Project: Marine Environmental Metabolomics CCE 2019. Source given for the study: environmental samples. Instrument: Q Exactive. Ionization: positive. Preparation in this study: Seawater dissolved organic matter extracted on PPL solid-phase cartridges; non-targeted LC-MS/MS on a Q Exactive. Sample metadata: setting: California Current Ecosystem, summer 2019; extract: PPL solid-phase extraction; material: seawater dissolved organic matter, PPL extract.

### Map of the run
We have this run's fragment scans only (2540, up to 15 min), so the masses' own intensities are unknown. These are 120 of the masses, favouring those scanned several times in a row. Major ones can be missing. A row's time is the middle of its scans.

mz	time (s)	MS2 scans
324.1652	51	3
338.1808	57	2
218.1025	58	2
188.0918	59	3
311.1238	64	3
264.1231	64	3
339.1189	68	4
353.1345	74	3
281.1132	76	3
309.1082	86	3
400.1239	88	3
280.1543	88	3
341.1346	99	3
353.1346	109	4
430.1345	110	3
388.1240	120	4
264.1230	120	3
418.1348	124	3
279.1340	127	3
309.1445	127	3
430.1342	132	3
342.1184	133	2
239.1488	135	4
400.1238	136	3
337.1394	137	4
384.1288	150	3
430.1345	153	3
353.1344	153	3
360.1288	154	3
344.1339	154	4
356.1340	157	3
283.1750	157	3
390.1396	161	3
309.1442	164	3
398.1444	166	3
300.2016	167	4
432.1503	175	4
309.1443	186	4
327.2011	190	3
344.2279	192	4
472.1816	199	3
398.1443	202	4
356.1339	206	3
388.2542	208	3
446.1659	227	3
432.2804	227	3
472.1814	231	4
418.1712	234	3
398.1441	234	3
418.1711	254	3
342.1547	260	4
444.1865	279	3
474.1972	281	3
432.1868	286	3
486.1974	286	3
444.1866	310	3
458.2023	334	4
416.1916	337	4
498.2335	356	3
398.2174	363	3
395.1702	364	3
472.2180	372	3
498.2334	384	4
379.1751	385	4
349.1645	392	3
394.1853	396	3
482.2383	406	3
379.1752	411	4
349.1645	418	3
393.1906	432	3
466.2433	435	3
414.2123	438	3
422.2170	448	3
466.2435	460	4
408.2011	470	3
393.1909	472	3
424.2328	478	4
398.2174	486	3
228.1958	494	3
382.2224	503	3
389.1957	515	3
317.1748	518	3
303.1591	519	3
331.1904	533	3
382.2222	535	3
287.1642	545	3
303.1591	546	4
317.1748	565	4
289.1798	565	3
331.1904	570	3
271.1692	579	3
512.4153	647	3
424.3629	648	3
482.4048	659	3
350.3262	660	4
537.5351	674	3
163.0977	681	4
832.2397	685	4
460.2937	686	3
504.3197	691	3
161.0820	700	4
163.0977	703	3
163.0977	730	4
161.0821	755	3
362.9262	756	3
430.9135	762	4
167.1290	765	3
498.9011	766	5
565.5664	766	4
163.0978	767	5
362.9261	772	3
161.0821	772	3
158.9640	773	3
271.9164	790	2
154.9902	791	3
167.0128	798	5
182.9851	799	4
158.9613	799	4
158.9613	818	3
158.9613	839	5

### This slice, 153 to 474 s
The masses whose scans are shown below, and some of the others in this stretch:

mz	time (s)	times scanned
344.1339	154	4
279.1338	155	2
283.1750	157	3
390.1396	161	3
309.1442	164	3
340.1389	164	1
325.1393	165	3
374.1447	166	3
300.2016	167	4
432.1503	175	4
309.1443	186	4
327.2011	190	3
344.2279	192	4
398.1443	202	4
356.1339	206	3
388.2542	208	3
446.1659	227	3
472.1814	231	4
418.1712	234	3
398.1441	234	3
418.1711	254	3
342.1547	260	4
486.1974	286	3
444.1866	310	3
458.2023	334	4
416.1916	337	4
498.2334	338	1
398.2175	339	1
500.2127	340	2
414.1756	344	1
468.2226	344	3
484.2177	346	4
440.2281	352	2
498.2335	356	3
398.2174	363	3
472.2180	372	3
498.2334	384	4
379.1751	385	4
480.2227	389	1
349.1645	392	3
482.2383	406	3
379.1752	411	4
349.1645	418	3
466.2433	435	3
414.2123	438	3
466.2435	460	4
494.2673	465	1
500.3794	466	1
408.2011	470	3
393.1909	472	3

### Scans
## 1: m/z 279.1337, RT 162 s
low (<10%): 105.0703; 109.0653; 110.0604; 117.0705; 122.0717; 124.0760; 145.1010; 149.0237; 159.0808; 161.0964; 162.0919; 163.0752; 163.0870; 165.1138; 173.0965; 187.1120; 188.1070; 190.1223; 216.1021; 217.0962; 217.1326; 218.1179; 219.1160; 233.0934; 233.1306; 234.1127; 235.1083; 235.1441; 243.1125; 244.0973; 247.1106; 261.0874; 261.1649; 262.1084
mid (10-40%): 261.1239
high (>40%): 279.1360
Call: The ion is C14H19N2O4+.
Peak assignments: 105.0703 C8H9+ (C6H10N2O4 lost); 109.0653 C7H9O+ (C7H10N2O3 lost); 110.0604 C6H8NO+ (C8H11NO3 lost); 117.0705 C9H9+ (C5H10N2O4 lost); 124.0760 C7H10NO+ (C7H9NO3 lost); 145.1010 C11H13+ (C3H6N2O4 lost); 149.0237 C8H5O3+ (C6H14N2O lost); 159.0808 C11H11O+ (C3H8N2O3 lost); 161.0964 C11H13O+ (C3H6N2O3 lost); 162.0919 C10H12NO+ (C4H7NO3 lost); 163.0752 C10H11O2+ (C4H8N2O2 lost); 163.0870 C9H11N2O+ (C5H8O3 lost); 173.0965 C12H13O+ (C2H6N2O3 lost); 187.1120 C13H15O+ (CH4N2O3 lost); 188.1070 C12H14NO+ (C2H5NO3 lost); 190.1223 C12H16NO+ (C2H3NO3 lost); 216.1021 C13H14NO2+ (CH5NO2 lost); 218.1179 C13H16NO2+ (CH3NO2 lost); 233.0934 C12H13N2O3+ (C2H6O lost); 234.1127 C13H16NO3+ (CH3NO lost); 235.1083 C12H15N2O3+ (C2H4O lost); 235.1441 C13H19N2O2+ (CO2 lost); 244.0973 C14H14NO3+ (H2O + NH3 lost); 261.1239 C14H17N2O3+ (H2O lost); 262.1084 C14H16NO4+ (NH3 lost); 279.1360 C14H19N2O4+ precursor

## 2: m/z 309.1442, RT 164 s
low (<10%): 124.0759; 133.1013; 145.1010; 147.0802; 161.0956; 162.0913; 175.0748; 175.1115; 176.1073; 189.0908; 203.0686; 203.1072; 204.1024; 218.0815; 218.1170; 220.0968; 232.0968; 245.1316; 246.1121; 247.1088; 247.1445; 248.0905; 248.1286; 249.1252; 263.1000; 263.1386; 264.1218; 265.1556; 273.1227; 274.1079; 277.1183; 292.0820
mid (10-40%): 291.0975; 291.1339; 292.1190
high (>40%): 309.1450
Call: The ion is C15H21N2O5+.
Peak assignments: 124.0759 C7H10NO+ (C8H11NO4 lost); 133.1013 C10H13+ (C5H8N2O5 lost); 145.1010 C11H13+ (C4H8N2O5 lost); 147.0802 C10H11O+ (C5H10N2O4 lost); 162.0913 C10H12NO+ (C5H9NO4 lost); 175.1115 C12H15O+ (C3H6N2O4 lost); 176.1073 C11H14NO+ (C4H7NO4 lost); 189.0908 C12H13O2+ (C3H8N2O3 lost); 203.1072 C13H15O2+ (C2H6N2O3 lost); 204.1024 C12H14NO2+ (C3H7NO3 lost); 218.0815 C12H12NO3+ (C3H9NO2 lost); 220.0968 C12H14NO3+ (C3H7NO2 lost); 232.0968 C13H14NO3+ (C2H7NO2 lost); 247.1088 C13H15N2O3+ (C2H6O2 lost); 247.1445 C14H19N2O2+ (CH2O3 lost); 248.1286 C14H18NO3+ (CH3NO2 lost); 249.1252 C13H17N2O3+ (C2H4O2 lost); 265.1556 C14H21N2O3+ (CO2 lost); 274.1079 C15H16NO4+ (H2O + NH3 lost); 277.1183 C14H17N2O4+ (CH4O lost); 291.1339 C15H19N2O4+ (H2O lost); 292.1190 C15H18NO5+ (NH3 lost); 309.1450 C15H21N2O5+ precursor

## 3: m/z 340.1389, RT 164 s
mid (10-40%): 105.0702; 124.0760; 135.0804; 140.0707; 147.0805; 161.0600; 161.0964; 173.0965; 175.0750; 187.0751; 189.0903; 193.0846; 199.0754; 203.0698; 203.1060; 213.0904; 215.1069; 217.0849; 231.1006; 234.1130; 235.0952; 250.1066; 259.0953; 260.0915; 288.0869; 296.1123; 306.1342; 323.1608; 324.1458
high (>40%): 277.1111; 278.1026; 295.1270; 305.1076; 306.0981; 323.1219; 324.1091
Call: The ion is C16H22NO7+.
Peak assignments: 105.0702 C8H9+; 135.0804 C9H11O+; 147.0805 C10H11O+ (C6H11NO6 lost); 161.0600 C10H9O2+ (C6H13NO5 lost); 161.0964 C11H13O+ (C5H9NO6 lost); 173.0965 C12H13O+ (C4H9NO6 lost); 175.0750 C11H11O2+ (C5H11NO5 lost); 187.0751 C12H11O2+ (C4H11NO5 lost); 199.0754 C13H11O2+; 215.1069 C14H15O2+ (C2H7NO5 lost); 234.1130 C13H16NO3+ (C3H6O4 lost); 278.1026 C14H16NO5+ (C2H6O2 lost); 288.0869 C15H14NO5+; 306.0981 C15H16NO6+; 324.1091 C15H18NO7+ (CH4 lost)

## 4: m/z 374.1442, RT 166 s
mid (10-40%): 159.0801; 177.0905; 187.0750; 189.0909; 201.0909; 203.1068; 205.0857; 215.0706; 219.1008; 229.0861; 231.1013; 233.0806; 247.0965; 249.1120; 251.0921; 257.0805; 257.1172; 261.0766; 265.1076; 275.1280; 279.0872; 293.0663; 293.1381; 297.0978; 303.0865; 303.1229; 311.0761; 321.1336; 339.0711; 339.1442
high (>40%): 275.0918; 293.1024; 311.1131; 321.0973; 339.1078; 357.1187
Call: C16H24NO9+; most likely C16H20O9 as [M+NH4]+. No structure assigned.
Peak assignments: 159.0801 C11H11O+; 189.0909 C12H13O2+ (C4H11NO7 lost); 201.0909 C13H13O2+; 203.1068 C13H15O2+ (C3H9NO7 lost); 205.0857 C12H13O3+ (C4H11NO6 lost); 215.0706 C13H11O3+; 229.0861 C14H13O3+; 247.0965 C14H15O4+; 249.1120 C14H17O4+ (C2H7NO5 lost); 251.0921 C13H15O5+ (C3H9NO4 lost); 261.0766 C14H13O5+; 265.1076 C14H17O5+ (C2H7NO4 lost); 275.0918 C15H15O5+; 279.0872 C14H15O6+; 293.0663 C14H13O7+; 293.1024 C15H17O6+; 297.0978 C14H17O7+ (C2H7NO2 lost); 303.0865 C16H15O6+; 311.0761 C14H15O8+; 311.1131 C15H19O7+ (CH5NO2 lost); 321.0973 C16H17O7+ (2 H2O + NH3 lost); 339.1078 C16H19O8+ (H2O + NH3 lost); 357.1187 C16H21O9+ (NH3 lost)

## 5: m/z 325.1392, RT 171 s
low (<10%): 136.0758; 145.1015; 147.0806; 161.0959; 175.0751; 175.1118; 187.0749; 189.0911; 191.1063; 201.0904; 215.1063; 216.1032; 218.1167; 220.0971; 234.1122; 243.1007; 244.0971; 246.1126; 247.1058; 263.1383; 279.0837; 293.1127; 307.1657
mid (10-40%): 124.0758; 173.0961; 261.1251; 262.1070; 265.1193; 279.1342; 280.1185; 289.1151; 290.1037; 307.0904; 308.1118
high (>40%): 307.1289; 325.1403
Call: The ion is C15H21N2O6+.
Peak assignments: 124.0758 C7H10NO+; 136.0758 C8H10NO+ (C7H11NO5 lost); 145.1015 C11H13+ (C4H8N2O6 lost); 147.0806 C10H11O+ (C5H10N2O5 lost); 161.0959 C11H13O+ (C4H8N2O5 lost); 173.0961 C12H13O+ (C3H8N2O5 lost); 175.0751 C11H11O2+ (C4H10N2O4 lost); 175.1118 C12H15O+ (C3H6N2O5 lost); 189.0911 C12H13O2+ (C3H8N2O4 lost); 216.1032 C13H14NO2+ (C2H7NO4 lost); 220.0971 C12H14NO3+ (C3H7NO3 lost); 244.0971 C14H14NO3+; 246.1126 C14H16NO3+ (CH5NO3 lost); 261.1251 C14H17N2O3+ (CH2O2 + H2O lost); 265.1193 C13H17N2O4+ (C2H4O2 lost); 279.1342 C14H19N2O4+ (CH2O2 lost); 280.1185 C14H18NO5+ (CH3NO lost); 290.1037 C15H16NO5+ (H2O + NH3 lost); 307.1289 C15H19N2O5+ (H2O lost); 325.1403 C15H21N2O6+ precursor

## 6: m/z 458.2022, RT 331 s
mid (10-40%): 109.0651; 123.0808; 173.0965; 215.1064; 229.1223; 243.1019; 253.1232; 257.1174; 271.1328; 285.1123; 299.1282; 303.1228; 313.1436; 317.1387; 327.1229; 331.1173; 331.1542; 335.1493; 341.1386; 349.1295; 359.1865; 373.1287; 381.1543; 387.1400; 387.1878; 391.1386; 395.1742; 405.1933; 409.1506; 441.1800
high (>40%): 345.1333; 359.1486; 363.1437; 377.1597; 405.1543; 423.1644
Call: C21H32NO10+; most likely C21H28O10 as [M+NH4]+. No structure assigned.
Peak assignments: 109.0651 C7H9O+; 123.0808 C8H11O+; 173.0965 C12H13O+; 229.1223 C15H17O2+; 243.1019 C15H15O3+; 299.1282 C18H19O4+; 313.1436 C19H21O4+; 317.1387 C18H21O5+; 327.1229 C19H19O5+; 331.1542 C19H23O5+; 335.1493 C18H23O6+ (C3H9NO4 lost); 341.1386 C20H21O5+; 345.1333 C19H21O6+; 349.1295 C18H21O7+; 363.1437 C19H23O7+; 373.1287 C20H21O7+; 377.1597 C20H25O7+; 381.1543 C19H25O8+ (C2H7NO2 lost); 405.1543 C21H25O8+ (2 H2O + NH3 lost); 409.1506 C20H25O9+

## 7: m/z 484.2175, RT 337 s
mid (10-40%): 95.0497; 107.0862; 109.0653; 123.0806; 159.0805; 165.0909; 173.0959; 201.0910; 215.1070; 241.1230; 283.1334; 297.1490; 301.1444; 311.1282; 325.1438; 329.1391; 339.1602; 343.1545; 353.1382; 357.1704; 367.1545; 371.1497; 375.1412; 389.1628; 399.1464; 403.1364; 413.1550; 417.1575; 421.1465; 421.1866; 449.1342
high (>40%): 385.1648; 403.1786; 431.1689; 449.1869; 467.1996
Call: C23H34NO10+; most likely C23H30O10 as [M+NH4]+. No structure assigned.

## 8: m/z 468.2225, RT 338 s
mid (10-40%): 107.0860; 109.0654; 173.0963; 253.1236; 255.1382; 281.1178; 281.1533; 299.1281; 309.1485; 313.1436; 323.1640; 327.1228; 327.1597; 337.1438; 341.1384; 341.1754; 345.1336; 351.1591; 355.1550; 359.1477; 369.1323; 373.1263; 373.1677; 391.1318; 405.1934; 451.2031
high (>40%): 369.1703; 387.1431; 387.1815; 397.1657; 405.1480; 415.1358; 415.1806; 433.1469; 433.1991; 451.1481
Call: The ion is C23H34NO9+.

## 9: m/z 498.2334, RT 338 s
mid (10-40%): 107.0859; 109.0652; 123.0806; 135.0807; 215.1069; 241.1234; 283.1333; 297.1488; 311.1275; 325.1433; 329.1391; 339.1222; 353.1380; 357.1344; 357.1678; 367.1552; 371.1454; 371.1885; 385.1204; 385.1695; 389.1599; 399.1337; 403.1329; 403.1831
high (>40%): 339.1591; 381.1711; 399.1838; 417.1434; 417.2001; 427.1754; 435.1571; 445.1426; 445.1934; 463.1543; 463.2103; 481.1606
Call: The ion is C24H36NO10+.

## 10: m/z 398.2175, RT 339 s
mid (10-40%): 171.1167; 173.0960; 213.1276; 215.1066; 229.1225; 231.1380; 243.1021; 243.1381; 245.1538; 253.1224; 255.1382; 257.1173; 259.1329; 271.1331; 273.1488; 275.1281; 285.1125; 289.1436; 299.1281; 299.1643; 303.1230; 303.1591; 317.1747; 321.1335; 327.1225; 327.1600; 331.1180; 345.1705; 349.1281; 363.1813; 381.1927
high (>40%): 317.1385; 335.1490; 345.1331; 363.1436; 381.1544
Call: C20H32NO7+; most likely C20H28O7 as [M+NH4]+. No structure assigned. This scan alone may not settle the call.
Peak assignments: 171.1167 C13H15+; 173.0960 C12H13O+; 213.1276 C15H17O+; 215.1066 C14H15O2+; 231.1380 C15H19O2+ (C5H13NO5 lost); 245.1538 C16H21O2+ (C4H11NO5 lost); 253.1224 C17H17O2+; 255.1382 C17H19O2+; 271.1331 C17H19O3+; 273.1488 C17H21O3+; 285.1125 C17H17O4+; 289.1436 C17H21O4+; 299.1281 C18H19O4+; 299.1643 C19H23O3+; 303.1230 C17H19O5+; 303.1591 C18H23O4+; 317.1385 C18H21O5+; 317.1747 C19H25O4+; 321.1335 C17H21O6+; 327.1600 C20H23O4+; 335.1490 C18H23O6+; 345.1705 C20H25O5+ (2 H2O + NH3 lost); 363.1813 C20H27O6+ (H2O + NH3 lost); 381.1927 C20H29O7+ (NH3 lost)

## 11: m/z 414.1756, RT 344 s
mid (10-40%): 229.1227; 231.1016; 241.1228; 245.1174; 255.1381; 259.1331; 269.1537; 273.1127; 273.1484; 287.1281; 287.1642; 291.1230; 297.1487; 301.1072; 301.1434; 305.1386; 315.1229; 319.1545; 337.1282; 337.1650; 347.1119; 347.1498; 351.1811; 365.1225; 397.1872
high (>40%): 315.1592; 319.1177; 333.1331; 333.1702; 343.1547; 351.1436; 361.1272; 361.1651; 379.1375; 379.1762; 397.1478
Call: C19H28NO9+; most likely C19H24O9 as [M+NH4]+. No structure assigned.

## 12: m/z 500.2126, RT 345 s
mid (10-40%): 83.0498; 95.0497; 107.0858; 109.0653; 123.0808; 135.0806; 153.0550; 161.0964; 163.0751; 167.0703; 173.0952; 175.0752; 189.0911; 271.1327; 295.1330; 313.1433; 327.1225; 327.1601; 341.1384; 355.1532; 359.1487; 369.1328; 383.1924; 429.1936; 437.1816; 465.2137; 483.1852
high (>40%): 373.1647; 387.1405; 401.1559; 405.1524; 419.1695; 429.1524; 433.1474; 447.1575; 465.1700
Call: The ion is C23H34NO11+. This scan alone may not settle the call.

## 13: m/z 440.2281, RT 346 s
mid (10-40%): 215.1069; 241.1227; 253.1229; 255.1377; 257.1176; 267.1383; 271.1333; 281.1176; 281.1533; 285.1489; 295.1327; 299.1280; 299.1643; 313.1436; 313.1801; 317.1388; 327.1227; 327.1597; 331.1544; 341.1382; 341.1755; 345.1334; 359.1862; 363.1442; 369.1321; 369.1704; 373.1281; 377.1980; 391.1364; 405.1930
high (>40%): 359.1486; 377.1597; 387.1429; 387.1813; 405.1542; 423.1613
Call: C22H34NO8+; most likely C22H30O8 as [M+NH4]+. No structure assigned.

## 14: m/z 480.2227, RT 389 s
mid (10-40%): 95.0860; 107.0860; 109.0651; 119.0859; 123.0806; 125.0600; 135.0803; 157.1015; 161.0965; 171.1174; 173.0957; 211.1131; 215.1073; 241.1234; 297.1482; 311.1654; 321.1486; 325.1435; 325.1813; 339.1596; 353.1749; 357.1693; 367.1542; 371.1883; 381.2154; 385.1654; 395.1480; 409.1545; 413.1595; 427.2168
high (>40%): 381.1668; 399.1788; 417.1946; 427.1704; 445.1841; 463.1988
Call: The ion is C24H34NO9+.
Peak assignments: 95.0860 C7H11+; 107.0860 C8H11+; 109.0651 C7H9O+; 119.0859 C9H11+; 123.0806 C8H11O+; 125.0600 C7H9O2+; 135.0803 C9H11O+; 157.1015 C12H13+; 161.0965 C11H13O+; 171.1174 C13H15+; 211.1131 C15H15O+; 215.1073 C14H15O2+; 241.1234 C16H17O2+; 311.1654 C20H23O3+ (C4H11NO6 lost); 321.1486 C21H21O3+; 325.1813 C21H25O3+ (C3H9NO6 lost); 339.1596 C21H23O4+; 353.1749 C22H25O4+; 367.1542 C22H23O5+; 381.2154 C20H31NO6+•; 385.1654 C22H25O6+; 413.1595 C23H25O7+; 463.1988 C24H31O9+ (NH3 lost)

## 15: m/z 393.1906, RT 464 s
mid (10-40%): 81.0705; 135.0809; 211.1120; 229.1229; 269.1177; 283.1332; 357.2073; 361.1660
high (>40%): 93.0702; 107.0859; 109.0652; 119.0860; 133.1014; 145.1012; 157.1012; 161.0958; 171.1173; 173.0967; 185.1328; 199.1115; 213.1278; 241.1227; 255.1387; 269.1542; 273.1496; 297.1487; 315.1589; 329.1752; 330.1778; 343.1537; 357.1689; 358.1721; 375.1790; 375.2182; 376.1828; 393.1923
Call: Tentative composition C21H29O7+.
Peak assignments: 81.0705 C6H9+; 93.0702 C7H9+; 107.0859 C8H11+; 109.0652 C7H9O+; 119.0860 C9H11+; 133.1014 C10H13+; 135.0809 C9H11O+; 145.1012 C11H13+; 157.1012 C12H13+; 161.0958 C11H13O+; 171.1173 C13H15+; 173.0967 C12H13O+; 185.1328 C14H17+; 199.1115 C14H15O+ (C7H14O6 lost); 211.1120 C15H15O+ (C6H14O6 lost); 213.1278 C15H17O+ (C6H12O6 lost); 229.1229 C15H17O2+ (C6H12O5 lost); 241.1227 C16H17O2+ (C5H12O5 lost); 255.1387 C17H19O2+ (C4H10O5 lost); 269.1542 C18H21O2+ (C3H8O5 lost); 273.1496 C17H21O3+ (C4H8O4 lost); 283.1332 C18H19O3+; 297.1487 C19H21O3+; 329.1752 C20H25O4+ (CH2O2 + H2O lost); 361.1660 C20H25O6+ (CH4O lost); 393.1923 C21H29O7+ precursor
Ranked candidates for C21H28O7 [M+H]+: COC(=O)C12CCCC3(C(O)OC1)C1CC4(O)OC(=O)C=C4C(C)C1CCC23: 12%; Nothospondin, COC1=C(C)C2CC(=O)OC3CC4C(C)C(O)C(O)C(=O)C4(C)C(C1=O)C32C: 5%; not listed: 83%

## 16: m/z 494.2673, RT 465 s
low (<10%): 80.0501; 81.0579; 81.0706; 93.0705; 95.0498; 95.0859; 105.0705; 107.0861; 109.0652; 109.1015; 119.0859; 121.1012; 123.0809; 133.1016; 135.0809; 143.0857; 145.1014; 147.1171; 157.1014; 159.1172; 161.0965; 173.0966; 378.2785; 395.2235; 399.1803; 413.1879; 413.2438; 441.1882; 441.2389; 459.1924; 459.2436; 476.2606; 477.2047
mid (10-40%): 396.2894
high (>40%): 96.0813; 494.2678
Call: Tentative formulas, best first: C26H41NO6P+, score 0.56. If right, neutral C26H40NO6P, [M+H]+. If C26H41NO6P+: assigned ions: 157.1014 C12H13+, 145.1014 C11H13+, 121.1012 C9H13+, 119.0859 C9H11+, 109.1015 C8H13+, 109.0652 C7H9O+, 107.0861 C8H11+, 96.0813 C6H10N+, 95.0498 C6H7O+, 93.0705 C7H9+. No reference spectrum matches.

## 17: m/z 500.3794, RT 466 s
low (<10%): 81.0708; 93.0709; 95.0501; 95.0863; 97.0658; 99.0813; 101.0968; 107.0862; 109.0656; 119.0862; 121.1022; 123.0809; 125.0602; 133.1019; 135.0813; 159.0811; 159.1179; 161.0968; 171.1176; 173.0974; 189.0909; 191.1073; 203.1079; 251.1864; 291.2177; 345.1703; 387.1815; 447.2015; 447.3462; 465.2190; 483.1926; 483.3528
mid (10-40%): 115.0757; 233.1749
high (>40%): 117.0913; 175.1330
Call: [M+NH4]+ of C24H50O9, probably PPG (8), CC(O)COC(C)COC(C)COC(C)COC(C)COC(C)COC(C)COC(C)CO. Likely class: Organooxygen compounds.
Peak assignments: 81.0708 C6H9+; 95.0501 C6H7O+; 97.0658 C6H9O+; 99.0813 C6H11O+; 115.0757 C6H11O2+; 117.0913 C6H13O2+; 135.0813 C9H11O+; 161.0968 C11H13O+; 175.1330 C9H19O3+; 233.1749 C12H25O4+; 483.3528 C24H51O9+ (NH3 lost)
Ranked candidates for C24H50O9 [M+NH4]+: PPG (8), CC(O)COC(C)COC(C)COC(C)COC(C)COC(C)COC(C)COC(C)CO: 73%; OCCCOCCCOCCCOCCCOCCCOCCCOCCCOCCCO: 5%; CC(O)COC(C)COC(C)COC(C)COCC(C)OCC(C)OCC(C)OCC(C)O: 4%; not listed: 18%

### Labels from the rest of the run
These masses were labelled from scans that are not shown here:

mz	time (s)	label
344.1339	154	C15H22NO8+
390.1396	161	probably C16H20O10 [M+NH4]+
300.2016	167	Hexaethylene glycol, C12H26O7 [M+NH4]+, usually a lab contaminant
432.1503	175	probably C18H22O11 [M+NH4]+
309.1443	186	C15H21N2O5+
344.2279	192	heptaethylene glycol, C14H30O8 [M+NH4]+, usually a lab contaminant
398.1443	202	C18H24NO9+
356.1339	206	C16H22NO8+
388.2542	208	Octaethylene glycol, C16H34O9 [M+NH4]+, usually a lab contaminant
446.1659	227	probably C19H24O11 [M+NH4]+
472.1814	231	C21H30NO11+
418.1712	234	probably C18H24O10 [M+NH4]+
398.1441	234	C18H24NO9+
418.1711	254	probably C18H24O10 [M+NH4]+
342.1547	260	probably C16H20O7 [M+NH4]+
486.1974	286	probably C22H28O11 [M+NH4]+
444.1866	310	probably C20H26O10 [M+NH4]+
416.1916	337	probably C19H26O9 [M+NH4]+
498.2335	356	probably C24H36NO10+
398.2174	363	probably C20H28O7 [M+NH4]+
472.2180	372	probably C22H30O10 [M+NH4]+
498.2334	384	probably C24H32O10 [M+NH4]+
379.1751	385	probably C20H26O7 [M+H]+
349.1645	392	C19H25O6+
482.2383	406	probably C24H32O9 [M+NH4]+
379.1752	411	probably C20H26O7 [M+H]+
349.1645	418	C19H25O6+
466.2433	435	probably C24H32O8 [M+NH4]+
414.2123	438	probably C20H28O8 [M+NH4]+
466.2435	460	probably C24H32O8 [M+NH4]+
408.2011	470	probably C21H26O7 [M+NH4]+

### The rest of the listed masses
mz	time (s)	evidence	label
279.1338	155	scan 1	C14H19N2O4+
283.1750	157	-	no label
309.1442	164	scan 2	C15H21N2O5+
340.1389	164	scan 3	C16H22NO7+
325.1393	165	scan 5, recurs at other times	C15H21N2O6+ (perhaps background, or a peak's tail)
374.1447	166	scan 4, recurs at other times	probably C16H20O9 [M+NH4]+ (perhaps background, or a peak's tail)
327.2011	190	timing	probably [M+H]+ of the molecule that gives 344.2279 (heptaethylene glycol), usually a lab contaminant
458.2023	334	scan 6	probably C21H28O10 [M+NH4]+
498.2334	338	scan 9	probably C24H36NO10+
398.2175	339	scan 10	probably C20H28O7 [M+NH4]+
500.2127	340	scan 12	probably C23H34NO11+
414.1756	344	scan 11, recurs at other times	probably C19H24O9 [M+NH4]+ (perhaps background, or a peak's tail)
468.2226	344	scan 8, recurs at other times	probably C23H34NO9+ (perhaps background, or a peak's tail)
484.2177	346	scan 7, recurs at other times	probably C23H30O10 [M+NH4]+ (perhaps background, or a peak's tail)
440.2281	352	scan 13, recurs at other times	probably C22H30O8 [M+NH4]+ (perhaps background, or a peak's tail)
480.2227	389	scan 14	C24H34NO9+
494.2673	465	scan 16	no label
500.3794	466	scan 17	likely PPG (8), C24H50O9 [M+NH4]+, usually a lab contaminant
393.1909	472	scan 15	tentatively C21H29O7+

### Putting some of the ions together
- At 192 s, 2 masses probably come from one molecule, heptaethylene glycol (C14H30O8), usually a lab contaminant: 344.2279 [M+NH4]+ and 327.2011 [M+H]+.